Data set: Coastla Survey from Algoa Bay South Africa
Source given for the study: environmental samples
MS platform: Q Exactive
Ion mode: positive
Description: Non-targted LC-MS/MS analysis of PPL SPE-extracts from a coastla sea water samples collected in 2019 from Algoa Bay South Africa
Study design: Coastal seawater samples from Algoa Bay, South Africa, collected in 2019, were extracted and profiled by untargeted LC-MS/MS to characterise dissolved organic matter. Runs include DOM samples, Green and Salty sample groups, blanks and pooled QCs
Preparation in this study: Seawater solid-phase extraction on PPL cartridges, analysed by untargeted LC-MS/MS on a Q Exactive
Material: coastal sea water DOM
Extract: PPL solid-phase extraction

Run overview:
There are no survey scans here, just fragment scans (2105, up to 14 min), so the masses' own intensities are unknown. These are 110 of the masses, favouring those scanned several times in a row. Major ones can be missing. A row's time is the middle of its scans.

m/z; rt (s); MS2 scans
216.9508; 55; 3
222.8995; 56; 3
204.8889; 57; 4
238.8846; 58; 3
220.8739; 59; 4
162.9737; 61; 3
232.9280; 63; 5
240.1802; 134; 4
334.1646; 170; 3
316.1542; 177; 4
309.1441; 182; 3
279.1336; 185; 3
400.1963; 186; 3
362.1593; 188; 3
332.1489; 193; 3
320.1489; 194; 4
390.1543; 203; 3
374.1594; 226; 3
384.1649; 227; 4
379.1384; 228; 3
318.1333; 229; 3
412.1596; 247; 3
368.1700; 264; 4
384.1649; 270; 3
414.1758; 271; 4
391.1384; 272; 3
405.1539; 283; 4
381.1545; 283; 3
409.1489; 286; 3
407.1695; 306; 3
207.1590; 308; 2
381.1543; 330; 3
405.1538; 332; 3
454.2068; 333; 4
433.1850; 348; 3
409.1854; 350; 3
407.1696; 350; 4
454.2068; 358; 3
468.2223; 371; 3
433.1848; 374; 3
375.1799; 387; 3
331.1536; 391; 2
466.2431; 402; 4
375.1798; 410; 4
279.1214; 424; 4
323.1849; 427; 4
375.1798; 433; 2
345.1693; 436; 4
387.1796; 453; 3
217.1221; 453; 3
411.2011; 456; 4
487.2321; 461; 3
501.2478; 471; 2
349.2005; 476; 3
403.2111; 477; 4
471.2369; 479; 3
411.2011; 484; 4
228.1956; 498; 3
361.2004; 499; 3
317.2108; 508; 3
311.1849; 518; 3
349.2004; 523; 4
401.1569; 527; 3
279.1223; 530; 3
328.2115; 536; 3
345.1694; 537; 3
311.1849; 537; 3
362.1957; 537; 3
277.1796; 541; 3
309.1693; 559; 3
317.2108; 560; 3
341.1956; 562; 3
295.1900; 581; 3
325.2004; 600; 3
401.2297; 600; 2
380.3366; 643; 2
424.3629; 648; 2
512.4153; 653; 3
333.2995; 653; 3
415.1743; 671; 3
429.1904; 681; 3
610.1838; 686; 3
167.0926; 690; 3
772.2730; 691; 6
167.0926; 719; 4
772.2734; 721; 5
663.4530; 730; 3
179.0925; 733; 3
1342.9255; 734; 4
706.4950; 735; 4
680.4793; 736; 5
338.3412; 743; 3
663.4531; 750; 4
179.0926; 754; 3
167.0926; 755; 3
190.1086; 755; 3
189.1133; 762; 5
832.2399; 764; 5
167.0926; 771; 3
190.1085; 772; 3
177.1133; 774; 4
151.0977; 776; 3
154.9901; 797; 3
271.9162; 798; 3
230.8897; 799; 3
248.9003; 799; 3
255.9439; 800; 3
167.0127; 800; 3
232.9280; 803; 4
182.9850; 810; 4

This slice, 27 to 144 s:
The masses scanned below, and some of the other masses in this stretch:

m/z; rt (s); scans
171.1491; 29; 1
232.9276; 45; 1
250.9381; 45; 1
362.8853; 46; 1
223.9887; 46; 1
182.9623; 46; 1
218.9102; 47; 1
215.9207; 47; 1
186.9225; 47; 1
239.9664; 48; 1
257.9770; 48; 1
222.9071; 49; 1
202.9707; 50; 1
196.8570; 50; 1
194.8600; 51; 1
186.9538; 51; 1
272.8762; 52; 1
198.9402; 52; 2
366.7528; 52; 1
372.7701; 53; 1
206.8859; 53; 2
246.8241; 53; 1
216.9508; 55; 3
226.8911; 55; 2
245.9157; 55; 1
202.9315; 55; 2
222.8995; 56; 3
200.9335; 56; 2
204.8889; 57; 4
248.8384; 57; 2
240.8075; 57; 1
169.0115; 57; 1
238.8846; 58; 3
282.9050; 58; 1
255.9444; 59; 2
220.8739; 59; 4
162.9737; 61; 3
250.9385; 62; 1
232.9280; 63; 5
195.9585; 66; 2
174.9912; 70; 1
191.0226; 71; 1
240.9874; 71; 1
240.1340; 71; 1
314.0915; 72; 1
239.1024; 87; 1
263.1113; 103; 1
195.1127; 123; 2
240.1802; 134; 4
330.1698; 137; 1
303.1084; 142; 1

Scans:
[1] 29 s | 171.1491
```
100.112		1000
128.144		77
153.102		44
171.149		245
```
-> Likely formula C9H18N2O ([M+H]+, ion C9H19N2O+). Class: Carboxylic acids and derivatives.
Peak assignments:
  100.112 C6H14N+ (loss of C3H5NO)
  128.144 C8H18N+ (loss of HNCO)
  171.149 precursor
Ranked candidates for C9H18N2O [M+H]+:
  2-amino-N-cyclohexylpropanamide, CC(N)C(=O)NC1CCCCC1, p=28%
  other, p=72%

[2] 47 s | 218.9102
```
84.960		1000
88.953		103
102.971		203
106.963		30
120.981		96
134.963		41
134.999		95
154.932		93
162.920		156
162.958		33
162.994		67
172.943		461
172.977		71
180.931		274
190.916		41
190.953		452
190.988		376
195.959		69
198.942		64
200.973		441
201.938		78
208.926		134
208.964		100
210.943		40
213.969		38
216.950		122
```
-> Likely inorganic or metal-containing ion.

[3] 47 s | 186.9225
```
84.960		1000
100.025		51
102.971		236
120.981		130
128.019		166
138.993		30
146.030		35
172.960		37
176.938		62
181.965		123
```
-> Likely inorganic or metal-containing ion.

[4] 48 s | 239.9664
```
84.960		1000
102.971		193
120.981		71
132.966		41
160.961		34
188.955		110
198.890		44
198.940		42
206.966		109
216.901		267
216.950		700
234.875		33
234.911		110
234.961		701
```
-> Likely inorganic or metal-containing ion.

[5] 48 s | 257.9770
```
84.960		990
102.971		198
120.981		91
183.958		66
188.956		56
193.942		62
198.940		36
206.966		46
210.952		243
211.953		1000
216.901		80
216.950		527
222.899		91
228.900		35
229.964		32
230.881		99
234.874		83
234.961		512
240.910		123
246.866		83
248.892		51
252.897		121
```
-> Likely inorganic or metal-containing ion.

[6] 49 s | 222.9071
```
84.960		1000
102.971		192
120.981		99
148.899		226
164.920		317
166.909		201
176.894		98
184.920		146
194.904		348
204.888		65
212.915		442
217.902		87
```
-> Likely inorganic or metal-containing ion.

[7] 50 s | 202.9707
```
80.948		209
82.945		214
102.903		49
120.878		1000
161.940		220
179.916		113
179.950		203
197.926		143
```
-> Likely inorganic or metal-containing ion.

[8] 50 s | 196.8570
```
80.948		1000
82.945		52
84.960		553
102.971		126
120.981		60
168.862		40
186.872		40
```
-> Likely inorganic or metal-containing ion.

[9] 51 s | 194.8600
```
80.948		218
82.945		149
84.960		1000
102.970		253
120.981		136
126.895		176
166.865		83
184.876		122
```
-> Likely inorganic or metal-containing ion.

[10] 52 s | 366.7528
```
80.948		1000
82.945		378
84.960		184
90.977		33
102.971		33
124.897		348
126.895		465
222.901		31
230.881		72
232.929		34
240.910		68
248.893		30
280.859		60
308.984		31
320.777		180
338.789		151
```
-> Likely inorganic or metal-containing ion.

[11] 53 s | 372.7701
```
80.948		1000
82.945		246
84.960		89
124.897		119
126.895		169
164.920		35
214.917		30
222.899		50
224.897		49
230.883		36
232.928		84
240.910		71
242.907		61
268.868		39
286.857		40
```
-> Likely inorganic or metal-containing ion.

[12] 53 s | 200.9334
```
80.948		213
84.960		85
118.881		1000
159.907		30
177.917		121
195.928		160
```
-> Likely inorganic or metal-containing ion.

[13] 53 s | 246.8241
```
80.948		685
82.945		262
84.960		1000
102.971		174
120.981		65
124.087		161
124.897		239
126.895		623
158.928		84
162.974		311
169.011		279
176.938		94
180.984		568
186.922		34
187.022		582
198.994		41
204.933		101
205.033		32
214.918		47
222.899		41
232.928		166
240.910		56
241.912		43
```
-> Likely inorganic or metal-containing ion.

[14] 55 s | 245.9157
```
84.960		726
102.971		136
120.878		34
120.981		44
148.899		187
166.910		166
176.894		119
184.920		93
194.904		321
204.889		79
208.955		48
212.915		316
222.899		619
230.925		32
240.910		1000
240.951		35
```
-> Likely inorganic or metal-containing ion.

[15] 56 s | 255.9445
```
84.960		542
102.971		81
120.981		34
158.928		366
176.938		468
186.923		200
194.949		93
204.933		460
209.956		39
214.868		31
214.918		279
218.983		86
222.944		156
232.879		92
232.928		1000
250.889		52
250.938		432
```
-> Likely inorganic or metal-containing ion.

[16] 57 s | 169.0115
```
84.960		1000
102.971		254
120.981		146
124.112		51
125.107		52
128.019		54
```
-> Likely inorganic or metal-containing ion.

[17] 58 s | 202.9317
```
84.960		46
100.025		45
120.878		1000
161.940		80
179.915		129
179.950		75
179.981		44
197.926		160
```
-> Likely inorganic or metal-containing ion.

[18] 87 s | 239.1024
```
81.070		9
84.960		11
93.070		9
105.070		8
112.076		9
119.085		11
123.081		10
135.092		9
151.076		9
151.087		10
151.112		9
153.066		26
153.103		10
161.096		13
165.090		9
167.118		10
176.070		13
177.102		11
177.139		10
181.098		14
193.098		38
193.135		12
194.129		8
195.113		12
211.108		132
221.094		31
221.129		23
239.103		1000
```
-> Best ion formula, uncertain: C11H15N2O4+.
Peak assignments:
  81.070 C6H9+ (loss of C5H6N2O4)
  93.070 C7H9+ (loss of C4H6N2O4)
  105.070 C8H9+ (loss of C3H6N2O4)
  112.076 C6H10NO+ (loss of C5H5NO3)
  119.085 C9H11+ (loss of C2H4N2O4)
  123.081 C8H11O+ (loss of C3H4N2O3)
  151.076 C9H11O2+ (loss of C2H4N2O2)
  151.087 C8H11N2O+ (loss of C3H4O3)
  151.112 C10H15O+ (loss of CN2O3)
  153.066 C7H9N2O2+ (loss of C4H6O2)
  153.103 C8H13N2O+ (loss of C3H2O3)
  167.118 C9H15N2O+ (loss of C2O3)
  176.070 C10H10NO2+ (loss of CH5NO2)
  177.102 C10H13N2O+ (loss of CH2O3)
  181.098 C9H13N2O2+ (loss of C2H2O2)
  193.098 C10H13N2O2+ (loss of CH2O2)
  195.113 C10H15N2O2+ (loss of CO2)
  211.108 C10H15N2O3+ (loss of CO)
  239.103 precursor

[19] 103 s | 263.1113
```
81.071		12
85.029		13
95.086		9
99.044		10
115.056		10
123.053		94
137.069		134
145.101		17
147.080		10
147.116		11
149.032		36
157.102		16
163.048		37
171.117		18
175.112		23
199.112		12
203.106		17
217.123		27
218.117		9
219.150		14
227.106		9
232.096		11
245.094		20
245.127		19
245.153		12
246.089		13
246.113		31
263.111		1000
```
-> Composition C10H16N4NaO3+; not identified further. Another ion of the same compound would help confirm this.
Peak assignments:
  81.071 C6H9+ (loss of C4H7N4NaO3)
  85.029 C4H5O2+ (loss of C6H11N4NaO)
  95.086 C7H11+ (loss of C3H5N4NaO3)
  99.044 C5H7O2+ (loss of C5H9N4NaO)
  123.053 C4H8N2NaO+ (loss of C6H8N2O2)
  137.069 C5H10N2NaO+ (loss of C5H6N2O2)
  149.032 C5H6N2NaO2+ (loss of C5H10N2O)
  163.048 C6H8N2NaO2+ (loss of C4H8N2O)
  263.111 precursor

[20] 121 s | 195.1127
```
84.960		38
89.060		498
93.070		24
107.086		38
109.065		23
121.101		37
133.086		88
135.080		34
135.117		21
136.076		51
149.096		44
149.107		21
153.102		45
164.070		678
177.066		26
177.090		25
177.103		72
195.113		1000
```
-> Composition C10H15N2O2+; not identified further.
Peak assignments:
  107.086 C8H11+ (loss of C2H4N2O2)
  121.101 C9H13+ (loss of CH2N2O2)
  136.076 C8H10NO+ (loss of C2H5NO)
  153.102 C8H13N2O+ (loss of C2H2O)
  164.070 C9H10NO2+ (loss of CH5N)
  177.103 C10H13N2O+ (loss of H2O)
  195.113 precursor

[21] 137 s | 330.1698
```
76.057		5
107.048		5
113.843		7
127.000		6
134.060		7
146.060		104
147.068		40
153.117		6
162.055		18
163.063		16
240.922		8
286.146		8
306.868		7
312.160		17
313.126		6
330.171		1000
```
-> Composition C19H24NO4+; not identified further.
Peak assignments:
  107.048 C7H7O+
  134.060 C8H8NO+ (loss of C11H16O3)
  146.060 C9H8NO+ (loss of C10H16O3)
  147.068 C9H9NO+•
  162.055 C9H8NO2+ (loss of C10H16O2)
  163.063 C9H9NO2+•
  312.160 C19H22NO3+ (loss of H2O)
  330.171 precursor

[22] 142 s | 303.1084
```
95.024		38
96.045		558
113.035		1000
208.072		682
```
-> Best formula C14H14N4O4 as [M+H]+; not identified further.
Peak assignments:
  96.045 C5H6NO+
  113.035 C4H5N2O2+ (loss of C10H10N2O2)
  208.072 C9H10N3O3+ (loss of C5H5NO)

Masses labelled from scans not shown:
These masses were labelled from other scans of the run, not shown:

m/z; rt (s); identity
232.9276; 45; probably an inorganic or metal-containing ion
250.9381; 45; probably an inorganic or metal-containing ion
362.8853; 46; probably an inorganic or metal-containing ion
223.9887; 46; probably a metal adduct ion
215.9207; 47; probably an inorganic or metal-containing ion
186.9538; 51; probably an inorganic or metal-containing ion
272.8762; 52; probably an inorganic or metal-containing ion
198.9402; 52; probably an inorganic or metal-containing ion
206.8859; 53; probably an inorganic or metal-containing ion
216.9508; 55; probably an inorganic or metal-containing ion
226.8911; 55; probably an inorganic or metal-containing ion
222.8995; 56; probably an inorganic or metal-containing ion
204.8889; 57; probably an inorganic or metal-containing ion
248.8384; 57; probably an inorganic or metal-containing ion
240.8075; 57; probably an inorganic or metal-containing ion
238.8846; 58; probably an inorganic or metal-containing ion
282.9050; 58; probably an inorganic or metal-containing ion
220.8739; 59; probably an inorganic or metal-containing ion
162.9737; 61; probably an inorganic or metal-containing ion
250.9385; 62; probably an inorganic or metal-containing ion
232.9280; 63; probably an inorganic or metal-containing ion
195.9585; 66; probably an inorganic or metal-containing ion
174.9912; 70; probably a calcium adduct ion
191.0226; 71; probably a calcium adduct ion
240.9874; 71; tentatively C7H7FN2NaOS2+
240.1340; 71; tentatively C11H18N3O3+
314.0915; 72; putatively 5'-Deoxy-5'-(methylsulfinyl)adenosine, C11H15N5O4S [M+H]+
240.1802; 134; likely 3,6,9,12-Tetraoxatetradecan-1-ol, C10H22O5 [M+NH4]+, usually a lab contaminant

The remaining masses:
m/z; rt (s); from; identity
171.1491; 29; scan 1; probably C9H18N2O [M+H]+
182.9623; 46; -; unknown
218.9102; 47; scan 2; probably an inorganic or metal-containing ion
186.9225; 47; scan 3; probably an inorganic or metal-containing ion
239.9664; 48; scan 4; probably an inorganic or metal-containing ion
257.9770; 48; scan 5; probably an inorganic or metal-containing ion
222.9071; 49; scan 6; probably an inorganic or metal-containing ion
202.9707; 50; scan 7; probably an inorganic or metal-containing ion
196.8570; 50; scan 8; probably an inorganic or metal-containing ion
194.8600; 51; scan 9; probably an inorganic or metal-containing ion
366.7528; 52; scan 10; probably an inorganic or metal-containing ion
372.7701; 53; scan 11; probably an inorganic or metal-containing ion
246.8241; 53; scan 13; probably an inorganic or metal-containing ion
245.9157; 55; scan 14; probably an inorganic or metal-containing ion
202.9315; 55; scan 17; probably an inorganic or metal-containing ion
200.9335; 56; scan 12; probably an inorganic or metal-containing ion
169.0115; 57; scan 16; probably an inorganic or metal-containing ion
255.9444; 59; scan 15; probably an inorganic or metal-containing ion
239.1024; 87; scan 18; tentatively C11H15N2O4+
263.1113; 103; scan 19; probably C10H16N4NaO3+
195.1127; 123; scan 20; C10H15N2O2+
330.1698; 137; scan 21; C19H24NO4+
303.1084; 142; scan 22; probably C14H14N4O4 [M+H]+